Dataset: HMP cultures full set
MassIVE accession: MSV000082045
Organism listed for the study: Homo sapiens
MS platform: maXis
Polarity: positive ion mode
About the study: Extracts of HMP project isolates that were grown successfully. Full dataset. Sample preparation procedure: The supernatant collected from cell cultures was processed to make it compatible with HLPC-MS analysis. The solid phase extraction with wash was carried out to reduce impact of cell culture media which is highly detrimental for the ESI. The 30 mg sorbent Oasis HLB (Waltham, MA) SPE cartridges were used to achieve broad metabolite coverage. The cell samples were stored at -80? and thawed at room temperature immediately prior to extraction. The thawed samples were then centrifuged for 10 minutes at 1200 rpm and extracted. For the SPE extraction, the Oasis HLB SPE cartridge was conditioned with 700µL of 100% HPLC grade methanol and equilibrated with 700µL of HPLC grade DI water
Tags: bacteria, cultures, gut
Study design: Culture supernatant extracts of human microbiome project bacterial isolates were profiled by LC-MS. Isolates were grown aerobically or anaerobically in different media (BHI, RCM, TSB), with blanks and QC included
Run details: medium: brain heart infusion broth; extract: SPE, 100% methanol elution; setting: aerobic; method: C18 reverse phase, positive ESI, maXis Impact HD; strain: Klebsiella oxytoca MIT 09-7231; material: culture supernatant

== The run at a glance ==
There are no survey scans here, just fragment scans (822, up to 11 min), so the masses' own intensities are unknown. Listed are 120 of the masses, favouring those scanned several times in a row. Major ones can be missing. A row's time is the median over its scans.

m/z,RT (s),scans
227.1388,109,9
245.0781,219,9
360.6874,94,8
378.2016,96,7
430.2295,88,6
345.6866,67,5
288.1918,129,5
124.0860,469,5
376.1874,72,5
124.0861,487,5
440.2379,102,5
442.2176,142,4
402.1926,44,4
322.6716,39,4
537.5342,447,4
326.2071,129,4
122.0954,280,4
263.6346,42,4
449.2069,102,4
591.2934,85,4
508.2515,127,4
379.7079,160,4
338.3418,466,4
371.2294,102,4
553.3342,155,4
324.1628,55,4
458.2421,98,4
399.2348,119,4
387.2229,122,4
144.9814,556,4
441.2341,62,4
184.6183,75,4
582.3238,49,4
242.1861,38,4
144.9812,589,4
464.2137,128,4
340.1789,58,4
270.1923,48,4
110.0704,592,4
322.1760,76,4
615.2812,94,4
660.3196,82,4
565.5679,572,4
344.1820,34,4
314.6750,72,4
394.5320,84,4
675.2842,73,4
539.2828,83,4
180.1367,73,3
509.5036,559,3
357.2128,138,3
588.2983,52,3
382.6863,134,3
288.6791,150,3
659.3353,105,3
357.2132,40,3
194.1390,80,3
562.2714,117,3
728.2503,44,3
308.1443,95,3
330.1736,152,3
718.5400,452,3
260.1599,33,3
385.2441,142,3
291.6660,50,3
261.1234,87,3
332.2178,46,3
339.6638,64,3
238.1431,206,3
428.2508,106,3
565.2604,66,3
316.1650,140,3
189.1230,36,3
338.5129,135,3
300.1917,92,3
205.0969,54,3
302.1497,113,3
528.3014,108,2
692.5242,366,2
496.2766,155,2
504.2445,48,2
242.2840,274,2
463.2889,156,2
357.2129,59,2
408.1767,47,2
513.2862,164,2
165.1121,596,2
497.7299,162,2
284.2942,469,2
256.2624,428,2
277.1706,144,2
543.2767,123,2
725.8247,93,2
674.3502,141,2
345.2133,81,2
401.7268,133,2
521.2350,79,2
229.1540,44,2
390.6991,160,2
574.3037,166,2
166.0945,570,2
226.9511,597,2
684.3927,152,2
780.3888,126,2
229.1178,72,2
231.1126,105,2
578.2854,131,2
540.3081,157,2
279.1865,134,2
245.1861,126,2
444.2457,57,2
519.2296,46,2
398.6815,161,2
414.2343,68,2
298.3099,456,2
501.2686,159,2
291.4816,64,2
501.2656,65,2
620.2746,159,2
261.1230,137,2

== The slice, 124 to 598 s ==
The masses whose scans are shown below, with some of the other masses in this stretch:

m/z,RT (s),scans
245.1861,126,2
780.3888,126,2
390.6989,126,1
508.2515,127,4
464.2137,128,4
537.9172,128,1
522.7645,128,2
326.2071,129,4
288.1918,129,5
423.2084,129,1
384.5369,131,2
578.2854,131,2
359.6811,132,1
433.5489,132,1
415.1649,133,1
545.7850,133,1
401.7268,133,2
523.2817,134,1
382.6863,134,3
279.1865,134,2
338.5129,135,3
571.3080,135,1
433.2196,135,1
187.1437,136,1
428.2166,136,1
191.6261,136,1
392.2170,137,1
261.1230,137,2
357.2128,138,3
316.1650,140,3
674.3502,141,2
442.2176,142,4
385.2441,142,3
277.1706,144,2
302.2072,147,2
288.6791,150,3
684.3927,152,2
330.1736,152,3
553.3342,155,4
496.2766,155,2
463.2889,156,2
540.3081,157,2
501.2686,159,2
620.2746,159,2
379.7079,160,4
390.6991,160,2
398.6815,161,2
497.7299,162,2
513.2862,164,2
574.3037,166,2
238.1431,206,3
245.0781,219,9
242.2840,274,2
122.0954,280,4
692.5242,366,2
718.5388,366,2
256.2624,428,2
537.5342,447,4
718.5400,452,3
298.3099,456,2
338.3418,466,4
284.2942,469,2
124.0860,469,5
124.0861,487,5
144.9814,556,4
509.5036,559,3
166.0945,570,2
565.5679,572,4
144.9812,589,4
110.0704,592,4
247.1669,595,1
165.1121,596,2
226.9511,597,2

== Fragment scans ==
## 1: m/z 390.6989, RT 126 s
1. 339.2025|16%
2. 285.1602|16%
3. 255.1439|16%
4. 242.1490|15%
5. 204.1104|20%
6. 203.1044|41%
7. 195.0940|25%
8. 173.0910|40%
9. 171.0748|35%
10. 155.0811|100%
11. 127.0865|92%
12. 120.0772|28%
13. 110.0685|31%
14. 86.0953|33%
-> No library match. Formula: undetermined. Fragments with one fitting formula: 86.0953 C5H12N+. Often a marker: 86.0953 (leucine or isoleucine immonium); isomers are possible.

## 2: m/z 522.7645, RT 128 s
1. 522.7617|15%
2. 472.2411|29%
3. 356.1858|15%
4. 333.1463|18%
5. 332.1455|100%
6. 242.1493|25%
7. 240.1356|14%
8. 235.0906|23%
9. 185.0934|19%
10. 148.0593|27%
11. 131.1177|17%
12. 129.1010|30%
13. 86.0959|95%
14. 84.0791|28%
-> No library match. Formula: undetermined. Fragments with one fitting formula: 86.0959 C5H12N+. Often a marker: 86.0959 (leucine or isoleucine immonium); isomers are possible.

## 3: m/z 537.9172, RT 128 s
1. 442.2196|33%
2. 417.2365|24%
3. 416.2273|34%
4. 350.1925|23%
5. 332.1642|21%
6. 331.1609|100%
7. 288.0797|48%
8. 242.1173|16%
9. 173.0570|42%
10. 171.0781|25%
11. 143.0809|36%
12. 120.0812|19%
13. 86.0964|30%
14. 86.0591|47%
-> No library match. Formula: undetermined. Fragments with one fitting formula: 120.0812 C8H10N+, 86.0964 C5H12N+, 86.0591 C4H8NO+. Often a marker: 120.0812 (phenylalanine immonium), 86.0964 (leucine or isoleucine immonium); isomers are possible.

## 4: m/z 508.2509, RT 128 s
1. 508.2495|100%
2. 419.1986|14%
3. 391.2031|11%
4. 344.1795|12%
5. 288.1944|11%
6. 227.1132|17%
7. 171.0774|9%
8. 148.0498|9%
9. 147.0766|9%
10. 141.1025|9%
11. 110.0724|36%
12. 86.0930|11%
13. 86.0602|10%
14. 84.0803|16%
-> Likely formula C22H33N7O7 ([M+H]+, ion C22H34N7O7+). Confidence 0.90. Likely class: Polypeptides. This scan alone may not settle the call.
Candidates for C22H33N7O7 [M+H]+, with the chance of each: CCC(C)C(NC(=O)CNC(=O)C1CCC(=O)N1)C(=O)NC(Cc1cnc[nH]1)C(=O)NC(C)C(=O)O (in silico) 0.17; none of these 0.83
Peaks: 84.0803: C5H10N+; 86.0602: C4H8NO+; 141.1025: C7H13N2O+; 147.0766: C5H11N2O3+; 148.0498: C7H6N3O+; 171.0774: C10H9N3+•; 391.2031: C15H29N5O7+•; 508.2495: C22H34N7O7+ (precursor)

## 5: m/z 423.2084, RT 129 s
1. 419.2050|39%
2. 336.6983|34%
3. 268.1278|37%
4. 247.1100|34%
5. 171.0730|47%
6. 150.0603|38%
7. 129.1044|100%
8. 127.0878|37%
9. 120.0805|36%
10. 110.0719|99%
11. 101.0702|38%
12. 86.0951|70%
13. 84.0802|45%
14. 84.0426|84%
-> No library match. Formula: undetermined. Fragments with one fitting formula: 120.0805 C8H10N+, 101.0702 C4H9N2O+, 86.0951 C5H12N+, 84.0802 C5H10N+. Often a marker: 120.0805 (phenylalanine immonium), 86.0951 (leucine or isoleucine immonium), 84.0802 (lysine or pipecolate immonium); isomers are possible.

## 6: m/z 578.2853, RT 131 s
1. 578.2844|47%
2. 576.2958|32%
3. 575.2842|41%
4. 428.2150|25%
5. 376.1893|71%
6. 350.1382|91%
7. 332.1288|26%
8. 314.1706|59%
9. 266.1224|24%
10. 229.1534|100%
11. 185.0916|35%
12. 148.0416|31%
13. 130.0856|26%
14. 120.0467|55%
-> Likely formula C24H43N5O9S ([M+H]+, ion C24H44N5O9S+). Confidence 0.83.
Candidates for C24H43N5O9S [M+H]+, with the chance of each: CC(C)CC(NC(=O)C1CCCN1C(=O)C(CCS(C)=O)NC(=O)C(NC(=O)C(N)C(C)O)C(C)O)C(=O)O (in silico) 0.07; CCC(C)C(NC(=O)C1CCCN1C(=O)C(CCS(C)=O)NC(=O)C(NC(=O)C(N)C(C)O)C(C)O)C(=O)O (in silico) 0.03; none of these 0.90
Peaks: 120.0467: C4H10NOS+; 130.0856: C6H12NO2+; 148.0416: C5H10NO2S+; 185.0916: C8H13N2O3+; 229.1534: C11H21N2O3+; 314.1706: C14H24N3O5+; 350.1382: C13H24N3O6S+; 376.1893: C16H30N3O5S+; 578.2844: C24H44N5O9S+ (precursor)

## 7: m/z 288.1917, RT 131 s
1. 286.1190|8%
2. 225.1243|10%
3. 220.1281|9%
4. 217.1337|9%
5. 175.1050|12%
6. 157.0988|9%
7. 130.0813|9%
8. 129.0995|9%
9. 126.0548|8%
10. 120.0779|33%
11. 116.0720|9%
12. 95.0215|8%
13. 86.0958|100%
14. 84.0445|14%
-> Tentative composition C13H26N3O4+. Confidence 0.58.
Candidates for C13H25N3O4 [M+H]+, with the chance of each: Leu-Gly-Val, CC(C)CC(N)C(=O)NCC(=O)NC(C(=O)O)C(C)C 0.06; Gly-Ile-Val, CCC(C)C(NC(=O)CN)C(=O)NC(C(=O)O)C(C)C 0.03; CCNC(=O)CCC(NC(=O)C(N)CC(C)C)C(=O)O 0.03; Ile-Gly-Val, CCC(C)C(N)C(=O)NCC(=O)NC(C(=O)O)C(C)C 0.03; none of these 0.85
Peaks: 84.0445: C4H6NO+; 86.0958: C5H12N+; 126.0548: C6H8NO2+; 217.1337: C13H17N2O+; 220.1281: C8H18N3O4+; 225.1243: C11H17N2O3+

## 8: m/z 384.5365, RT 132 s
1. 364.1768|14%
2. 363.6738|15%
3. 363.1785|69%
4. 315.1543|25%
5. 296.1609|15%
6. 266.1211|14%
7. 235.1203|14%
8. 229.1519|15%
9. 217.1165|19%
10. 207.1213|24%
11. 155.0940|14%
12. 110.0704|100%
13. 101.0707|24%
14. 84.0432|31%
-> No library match. Formula: undetermined. Fragments with one fitting formula: 101.0707 C4H9N2O+.

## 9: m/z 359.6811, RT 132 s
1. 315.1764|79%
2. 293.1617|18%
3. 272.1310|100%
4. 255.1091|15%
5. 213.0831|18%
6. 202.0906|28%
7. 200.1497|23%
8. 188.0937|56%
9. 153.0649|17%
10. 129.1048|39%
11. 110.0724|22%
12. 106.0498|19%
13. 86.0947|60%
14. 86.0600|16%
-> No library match. Formula: undetermined. Fragments with one fitting formula: 106.0498 C3H8NO3+, 86.0600 C4H8NO+.

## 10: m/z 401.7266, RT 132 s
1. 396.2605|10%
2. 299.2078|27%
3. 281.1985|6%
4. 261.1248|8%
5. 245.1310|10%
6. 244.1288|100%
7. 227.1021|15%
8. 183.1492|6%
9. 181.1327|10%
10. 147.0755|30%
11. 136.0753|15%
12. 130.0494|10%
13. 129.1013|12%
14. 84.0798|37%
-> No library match. Formula: undetermined. Fragments with one fitting formula: 147.0755 C5H11N2O3+, 130.0494 C5H8NO3+, 84.0798 C5H10N+. Often a marker: 84.0798 (lysine or pipecolate immonium); isomers are possible.

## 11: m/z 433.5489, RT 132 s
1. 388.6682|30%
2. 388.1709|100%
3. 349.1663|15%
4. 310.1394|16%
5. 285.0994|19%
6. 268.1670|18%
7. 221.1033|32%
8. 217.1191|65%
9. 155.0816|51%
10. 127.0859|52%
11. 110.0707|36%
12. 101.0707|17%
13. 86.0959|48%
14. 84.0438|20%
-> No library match. Formula: undetermined. Fragments with one fitting formula: 101.0707 C4H9N2O+, 86.0959 C5H12N+, 84.0438 C4H6NO+. Often a marker: 86.0959 (leucine or isoleucine immonium), 84.0438 (glutamate or glutamine fragment); isomers are possible.

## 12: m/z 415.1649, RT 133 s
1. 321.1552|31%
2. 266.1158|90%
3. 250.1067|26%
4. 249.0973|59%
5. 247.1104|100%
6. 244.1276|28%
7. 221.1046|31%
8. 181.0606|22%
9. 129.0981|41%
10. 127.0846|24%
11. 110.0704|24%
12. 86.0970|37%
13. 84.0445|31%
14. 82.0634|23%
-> Likely formula C17H26N4O6S ([M+H]+, ion C17H27N4O6S+). Confidence 0.85. Likely class: Polypeptides. This scan alone may not settle the call.
Candidates for C17H26N4O6S [M+H]+, with the chance of each: CSCCC(NC(=O)C1CCCN1C(=O)CNC(=O)C1CCC(=O)N1)C(=O)O (in silico) 0.11; none of these 0.89
Peaks: 84.0445: C4H6NO+; 86.0970: C5H12N+; 110.0704: C5H8N3+; 181.0606: C8H9N2O3+; 221.1046: C7H17N4O2S+; 244.1276: C10H18N3O4+; 247.1104: C10H19N2O3S+; 249.0973: C11H13N4O3+; 250.1067: C13H16NO4+; 266.1158: C9H20N3O4S+; 321.1552: C15H21N4O4+

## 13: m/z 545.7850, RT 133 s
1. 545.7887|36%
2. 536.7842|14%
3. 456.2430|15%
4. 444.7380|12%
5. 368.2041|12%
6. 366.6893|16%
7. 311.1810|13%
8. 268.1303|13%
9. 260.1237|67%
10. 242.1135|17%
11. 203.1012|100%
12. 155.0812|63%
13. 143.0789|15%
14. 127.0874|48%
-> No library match. Formula: undetermined. Fragments with one fitting formula: 127.0874 C6H11N2O+.

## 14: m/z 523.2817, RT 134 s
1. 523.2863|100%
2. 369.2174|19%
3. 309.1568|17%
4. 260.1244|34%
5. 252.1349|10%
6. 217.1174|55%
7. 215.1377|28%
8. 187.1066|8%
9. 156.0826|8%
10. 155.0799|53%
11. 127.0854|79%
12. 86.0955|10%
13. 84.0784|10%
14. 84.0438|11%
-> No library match. Formula: undetermined. Fragments with one fitting formula: 86.0955 C5H12N+, 84.0438 C4H6NO+.

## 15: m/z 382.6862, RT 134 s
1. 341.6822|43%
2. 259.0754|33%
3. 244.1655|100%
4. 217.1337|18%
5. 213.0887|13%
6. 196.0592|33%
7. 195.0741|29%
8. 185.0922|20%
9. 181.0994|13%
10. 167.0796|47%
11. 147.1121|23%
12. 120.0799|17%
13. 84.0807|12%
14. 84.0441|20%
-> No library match. Formula: undetermined. Fragments with one fitting formula: 147.1121 C6H15N2O2+, 120.0799 C8H10N+, 84.0807 C5H10N+, 84.0441 C4H6NO+. Often a marker: 120.0799 (phenylalanine immonium), 84.0441 (glutamate or glutamine fragment); isomers are possible.

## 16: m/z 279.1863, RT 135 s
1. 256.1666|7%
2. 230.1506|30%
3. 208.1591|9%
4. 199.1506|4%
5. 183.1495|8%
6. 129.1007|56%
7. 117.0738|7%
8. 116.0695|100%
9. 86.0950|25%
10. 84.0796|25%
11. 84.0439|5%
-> Tentative composition C19H23N2+. This scan alone may not settle the call. Some main peaks are unassigned, so the spectrum may be mixed.

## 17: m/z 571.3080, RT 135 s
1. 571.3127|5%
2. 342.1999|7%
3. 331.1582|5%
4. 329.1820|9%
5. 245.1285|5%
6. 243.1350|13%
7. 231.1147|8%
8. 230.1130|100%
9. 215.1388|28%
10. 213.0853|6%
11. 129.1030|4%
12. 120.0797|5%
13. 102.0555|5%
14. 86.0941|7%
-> Tentative composition C25H43N6O9+. Confidence 0.57.
Candidates for C25H42N6O9 [M+H]+, with the chance of each: CCC(C)C(NC(=O)C(N)CCC(=O)O)C(=O)NC(C(=O)N1CCCC1C(=O)NC(CC(N)=O)C(=O)O)C(C)C 0.29; none of these 0.71
Peaks: 102.0555: C4H8NO2+; 120.0797: C8H10N+; 129.1030: C6H13N2O+; 213.0853: C9H13N2O4+; 215.1388: C10H19N2O3+; 230.1130: C9H16N3O4+; 245.1285: C14H17N2O2+; 571.3127: C25H43N6O9+ (precursor)

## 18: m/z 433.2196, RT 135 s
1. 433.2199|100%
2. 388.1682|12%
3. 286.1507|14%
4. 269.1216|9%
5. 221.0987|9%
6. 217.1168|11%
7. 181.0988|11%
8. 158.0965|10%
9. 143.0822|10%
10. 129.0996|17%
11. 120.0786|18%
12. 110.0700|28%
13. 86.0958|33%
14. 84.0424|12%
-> Likely formula C20H28N6O5 ([M+H]+, ion C20H29N6O5+). This scan alone may not settle the call. Confidence 0.89.
Candidates, with the chance of each: N=C(N)NCCCC(NC(=O)C1CCC(=O)N1)C(=O)NC(Cc1ccccc1)C(=O)O as [M+H]+ (in silico) 0.11; Glu-Arg-Phe, NC(N)=NCCCC(NC(=O)C(N)CCC(=O)O)C(=O)NC(Cc1ccccc1)C(=O)O as [M+H-H2O]+ 0.03; none of these 0.86
Peaks: 86.0958: C5H12N+; 110.0700: C5H8N3+; 143.0822: C6H11N2O2+; 158.0965: C11H12N+; 217.1168: C9H17N2O4+; 269.1216: C11H17N4O4+; 286.1507: C11H20N5O4+; 433.2199: C20H29N6O5+ (precursor)

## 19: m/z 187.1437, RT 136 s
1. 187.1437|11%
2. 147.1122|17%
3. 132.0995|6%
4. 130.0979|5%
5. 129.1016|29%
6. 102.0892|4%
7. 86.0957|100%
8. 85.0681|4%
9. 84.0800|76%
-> Likely formula C9H18N2O2 ([M+H]+, ion C9H19N2O2+). Confidence 0.81. Likely class: Carboxylic acids and derivatives.
Peaks: 84.0800: C5H10N+; 86.0957: C5H12N+; 129.1016: C6H13N2O+; 147.1122: C6H15N2O2+; 187.1437: C9H19N2O2+ (precursor)

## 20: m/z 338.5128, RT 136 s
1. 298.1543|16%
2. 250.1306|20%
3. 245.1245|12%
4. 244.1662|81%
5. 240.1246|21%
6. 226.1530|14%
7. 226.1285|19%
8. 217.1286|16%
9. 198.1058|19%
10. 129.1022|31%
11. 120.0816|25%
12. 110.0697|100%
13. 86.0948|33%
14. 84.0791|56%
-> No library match. Formula: undetermined. Fragments with one fitting formula: 120.0816 C8H10N+. Often a marker: 120.0816 (phenylalanine immonium); isomers are possible.

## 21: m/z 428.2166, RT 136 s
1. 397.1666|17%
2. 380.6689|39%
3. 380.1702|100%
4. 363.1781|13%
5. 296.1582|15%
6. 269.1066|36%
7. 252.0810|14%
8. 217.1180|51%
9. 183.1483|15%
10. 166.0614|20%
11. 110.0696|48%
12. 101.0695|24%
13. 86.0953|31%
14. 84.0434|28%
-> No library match. Formula: undetermined. Fragments with one fitting formula: 101.0695 C4H9N2O+, 86.0953 C5H12N+. Often a marker: 86.0953 (leucine or isoleucine immonium); isomers are possible.

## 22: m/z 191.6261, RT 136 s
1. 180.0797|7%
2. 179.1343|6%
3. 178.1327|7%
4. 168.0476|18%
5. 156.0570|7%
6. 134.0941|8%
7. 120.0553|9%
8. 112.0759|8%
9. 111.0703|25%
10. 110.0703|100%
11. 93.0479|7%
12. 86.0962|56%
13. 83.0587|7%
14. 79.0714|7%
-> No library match. Formula: undetermined.

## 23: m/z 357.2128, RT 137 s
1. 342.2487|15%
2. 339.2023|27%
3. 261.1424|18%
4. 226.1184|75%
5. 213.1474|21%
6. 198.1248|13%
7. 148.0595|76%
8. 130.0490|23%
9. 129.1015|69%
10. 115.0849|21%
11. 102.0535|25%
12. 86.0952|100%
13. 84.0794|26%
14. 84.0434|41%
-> Likely formula C16H28N4O5 ([M+H]+, ion C16H29N4O5+). Confidence 0.87.
Peaks: 84.0434: C4H6NO+; 84.0794: C5H10N+; 86.0952: C5H12N+; 129.1015: C6H13N2O+; 130.0490: C5H8NO3+; 148.0595: C5H10NO4+; 213.1474: C12H21O3+; 226.1184: C10H16N3O3+; 261.1424: C11H21N2O5+; 339.2023: C16H27N4O4+

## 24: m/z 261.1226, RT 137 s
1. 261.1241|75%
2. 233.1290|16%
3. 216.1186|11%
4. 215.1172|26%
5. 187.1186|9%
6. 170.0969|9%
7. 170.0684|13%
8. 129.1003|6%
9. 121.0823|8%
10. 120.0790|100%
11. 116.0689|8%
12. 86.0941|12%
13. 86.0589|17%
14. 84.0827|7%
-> Composition C14H17N2O3+; not identified further. This scan alone may not settle the call.

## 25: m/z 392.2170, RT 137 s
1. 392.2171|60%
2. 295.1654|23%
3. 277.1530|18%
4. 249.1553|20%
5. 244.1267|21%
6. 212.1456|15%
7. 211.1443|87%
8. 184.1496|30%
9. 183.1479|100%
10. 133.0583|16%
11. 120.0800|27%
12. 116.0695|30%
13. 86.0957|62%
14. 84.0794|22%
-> Tentatively Pro-Leu-Tyr, CC(C)CC(NC(=O)C1CCCN1)C(=O)NC(Cc1ccc(O)cc1)C(=O)O or a related isomer (C20H29N3O5, [M+H]+). Confidence 0.50.
Candidates for C20H29N3O5 [M+H]+, with the chance of each: Pro-Leu-Tyr, CC(C)CC(NC(=O)C1CCCN1)C(=O)NC(Cc1ccc(O)cc1)C(=O)O 0.13; Pro-Ile-Tyr, CCC(C)C(NC(=O)C1CCCN1)C(=O)NC(Cc1ccc(O)cc1)C(=O)O 0.07; none of these 0.80
Peaks: 84.0794: C5H10N+; 86.0957: C5H12N+; 116.0695: C5H10NO2+; 120.0800: C8H10N+; 183.1479: C10H19N2O+; 211.1443: C11H19N2O2+; 244.1267: C10H18N3O4+; 277.1530: C15H21N2O3+; 295.1654: C15H23N2O4+; 392.2171: C20H30N3O5+ (precursor)

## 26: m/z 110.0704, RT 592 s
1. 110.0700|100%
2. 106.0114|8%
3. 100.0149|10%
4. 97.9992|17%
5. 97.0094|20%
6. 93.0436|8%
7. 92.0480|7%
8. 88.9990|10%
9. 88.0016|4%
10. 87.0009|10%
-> Tentative composition C5H8N3+. This scan alone may not settle the call.

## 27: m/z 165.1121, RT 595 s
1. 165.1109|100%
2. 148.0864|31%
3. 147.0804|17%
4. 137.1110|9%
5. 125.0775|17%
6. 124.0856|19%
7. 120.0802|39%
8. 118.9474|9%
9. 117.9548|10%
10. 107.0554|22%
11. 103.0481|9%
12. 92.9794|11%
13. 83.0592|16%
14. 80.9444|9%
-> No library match. Formula: undetermined. Fragments with one fitting formula: 120.0802 C8H10N+. Often a marker: 120.0802 (phenylalanine immonium); isomers are possible.

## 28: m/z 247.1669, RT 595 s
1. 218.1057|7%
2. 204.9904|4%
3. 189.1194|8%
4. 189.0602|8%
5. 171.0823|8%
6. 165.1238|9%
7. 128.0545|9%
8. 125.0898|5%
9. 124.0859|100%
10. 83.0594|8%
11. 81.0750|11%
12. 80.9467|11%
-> Composition C12H19N6+; not identified further. This scan alone may not settle the call. Confidence 0.96.
Peaks: 83.0594: C4H7N2+; 124.0859: C6H10N3+

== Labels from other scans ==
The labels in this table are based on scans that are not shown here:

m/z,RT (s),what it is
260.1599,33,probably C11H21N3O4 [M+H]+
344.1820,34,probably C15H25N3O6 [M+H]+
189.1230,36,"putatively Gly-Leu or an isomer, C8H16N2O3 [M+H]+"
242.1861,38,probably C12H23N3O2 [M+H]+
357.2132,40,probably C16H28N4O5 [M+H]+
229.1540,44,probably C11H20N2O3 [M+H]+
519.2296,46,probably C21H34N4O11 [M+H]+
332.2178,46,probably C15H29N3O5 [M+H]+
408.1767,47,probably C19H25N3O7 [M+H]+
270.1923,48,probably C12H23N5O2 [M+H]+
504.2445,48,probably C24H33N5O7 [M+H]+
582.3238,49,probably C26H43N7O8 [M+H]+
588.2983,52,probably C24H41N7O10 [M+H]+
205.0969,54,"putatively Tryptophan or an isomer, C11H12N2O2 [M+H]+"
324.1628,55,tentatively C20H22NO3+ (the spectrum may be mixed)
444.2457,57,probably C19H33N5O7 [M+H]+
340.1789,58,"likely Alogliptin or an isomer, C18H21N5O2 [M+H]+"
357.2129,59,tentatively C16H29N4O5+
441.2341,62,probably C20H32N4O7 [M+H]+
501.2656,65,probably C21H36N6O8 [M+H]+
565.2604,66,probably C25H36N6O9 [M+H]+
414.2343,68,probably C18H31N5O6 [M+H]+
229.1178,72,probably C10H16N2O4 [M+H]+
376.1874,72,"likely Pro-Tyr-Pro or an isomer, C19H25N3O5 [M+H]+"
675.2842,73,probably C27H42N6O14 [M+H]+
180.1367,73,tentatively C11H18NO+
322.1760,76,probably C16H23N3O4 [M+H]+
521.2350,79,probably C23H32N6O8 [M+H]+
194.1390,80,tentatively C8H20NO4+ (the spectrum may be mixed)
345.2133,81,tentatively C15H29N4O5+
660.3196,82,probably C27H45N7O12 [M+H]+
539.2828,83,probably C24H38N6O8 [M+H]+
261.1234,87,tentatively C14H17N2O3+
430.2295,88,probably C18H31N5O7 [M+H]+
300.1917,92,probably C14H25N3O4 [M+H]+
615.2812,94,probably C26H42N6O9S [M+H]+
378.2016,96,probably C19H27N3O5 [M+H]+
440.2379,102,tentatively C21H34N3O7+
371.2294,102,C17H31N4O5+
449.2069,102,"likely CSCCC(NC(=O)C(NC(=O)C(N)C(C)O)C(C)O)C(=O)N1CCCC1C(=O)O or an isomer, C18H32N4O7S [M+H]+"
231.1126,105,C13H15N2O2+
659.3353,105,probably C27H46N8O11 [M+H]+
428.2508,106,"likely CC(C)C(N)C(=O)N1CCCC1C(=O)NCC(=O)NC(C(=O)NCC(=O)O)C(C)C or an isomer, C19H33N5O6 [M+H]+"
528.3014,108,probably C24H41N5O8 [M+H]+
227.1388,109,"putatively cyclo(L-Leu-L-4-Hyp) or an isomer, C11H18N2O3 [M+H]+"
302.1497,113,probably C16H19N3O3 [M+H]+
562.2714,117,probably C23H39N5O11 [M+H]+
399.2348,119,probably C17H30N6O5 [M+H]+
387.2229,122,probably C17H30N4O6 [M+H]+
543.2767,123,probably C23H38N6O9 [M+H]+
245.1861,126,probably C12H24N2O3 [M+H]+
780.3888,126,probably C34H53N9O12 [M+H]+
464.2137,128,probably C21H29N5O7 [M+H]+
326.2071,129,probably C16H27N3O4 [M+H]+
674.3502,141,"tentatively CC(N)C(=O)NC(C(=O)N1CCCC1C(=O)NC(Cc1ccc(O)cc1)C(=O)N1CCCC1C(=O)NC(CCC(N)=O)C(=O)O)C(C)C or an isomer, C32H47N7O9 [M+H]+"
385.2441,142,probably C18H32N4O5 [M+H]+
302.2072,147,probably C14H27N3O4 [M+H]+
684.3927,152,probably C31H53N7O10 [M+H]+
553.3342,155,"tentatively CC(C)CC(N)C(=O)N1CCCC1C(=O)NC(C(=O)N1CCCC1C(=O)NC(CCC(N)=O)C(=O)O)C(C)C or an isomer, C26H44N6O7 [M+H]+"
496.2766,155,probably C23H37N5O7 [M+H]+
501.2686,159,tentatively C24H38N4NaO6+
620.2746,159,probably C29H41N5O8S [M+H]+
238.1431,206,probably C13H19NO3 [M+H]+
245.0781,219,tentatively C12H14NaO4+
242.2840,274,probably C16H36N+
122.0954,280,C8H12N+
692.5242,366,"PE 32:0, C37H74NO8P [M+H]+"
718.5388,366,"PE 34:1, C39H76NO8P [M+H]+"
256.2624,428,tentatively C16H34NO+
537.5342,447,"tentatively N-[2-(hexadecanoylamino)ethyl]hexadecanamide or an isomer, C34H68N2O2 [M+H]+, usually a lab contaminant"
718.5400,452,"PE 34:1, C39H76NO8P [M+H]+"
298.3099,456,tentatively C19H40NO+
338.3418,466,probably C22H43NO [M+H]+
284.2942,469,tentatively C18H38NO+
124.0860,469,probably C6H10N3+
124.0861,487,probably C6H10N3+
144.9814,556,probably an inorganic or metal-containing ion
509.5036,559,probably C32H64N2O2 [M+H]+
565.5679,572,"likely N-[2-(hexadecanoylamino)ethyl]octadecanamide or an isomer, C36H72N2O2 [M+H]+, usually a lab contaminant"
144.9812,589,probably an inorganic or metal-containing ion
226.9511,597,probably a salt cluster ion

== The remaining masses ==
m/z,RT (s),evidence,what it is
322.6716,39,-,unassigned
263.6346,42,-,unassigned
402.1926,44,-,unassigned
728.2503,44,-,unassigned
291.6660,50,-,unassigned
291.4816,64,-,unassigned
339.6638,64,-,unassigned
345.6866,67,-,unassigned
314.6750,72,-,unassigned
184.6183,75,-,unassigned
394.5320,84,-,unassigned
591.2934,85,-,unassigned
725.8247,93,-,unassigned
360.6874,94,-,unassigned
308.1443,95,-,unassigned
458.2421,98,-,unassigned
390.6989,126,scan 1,unassigned
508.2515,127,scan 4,probably C22H33N7O7 [M+H]+
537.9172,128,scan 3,unassigned
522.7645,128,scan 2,unassigned
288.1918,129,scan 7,tentatively C13H26N3O4+
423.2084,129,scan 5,unassigned
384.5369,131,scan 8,unassigned
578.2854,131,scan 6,probably C24H43N5O9S [M+H]+
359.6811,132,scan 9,unassigned
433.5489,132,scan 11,unassigned
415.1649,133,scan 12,probably C17H26N4O6S [M+H]+
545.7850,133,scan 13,unassigned
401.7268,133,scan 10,unassigned
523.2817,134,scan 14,unassigned
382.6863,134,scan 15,unassigned
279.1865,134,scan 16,tentatively C19H23N2+ (the spectrum may be mixed)
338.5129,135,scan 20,unassigned
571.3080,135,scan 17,tentatively C25H43N6O9+
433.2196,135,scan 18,probably C20H28N6O5 [M+H]+
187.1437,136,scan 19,probably C9H18N2O2 [M+H]+
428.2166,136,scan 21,unassigned
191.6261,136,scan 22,unassigned
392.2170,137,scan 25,"tentatively Pro-Leu-Tyr or an isomer, C20H29N3O5 [M+H]+"
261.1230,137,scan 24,probably C14H17N2O3+
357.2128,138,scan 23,probably C16H28N4O5 [M+H]+
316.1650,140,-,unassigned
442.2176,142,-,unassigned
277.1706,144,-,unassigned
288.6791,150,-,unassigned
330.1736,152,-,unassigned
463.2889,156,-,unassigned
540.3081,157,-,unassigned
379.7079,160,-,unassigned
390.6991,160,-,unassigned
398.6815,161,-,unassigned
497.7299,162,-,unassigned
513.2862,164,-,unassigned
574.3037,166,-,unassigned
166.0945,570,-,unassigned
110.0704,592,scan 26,tentatively C5H8N3+
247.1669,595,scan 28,probably C12H19N6+
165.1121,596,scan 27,unassigned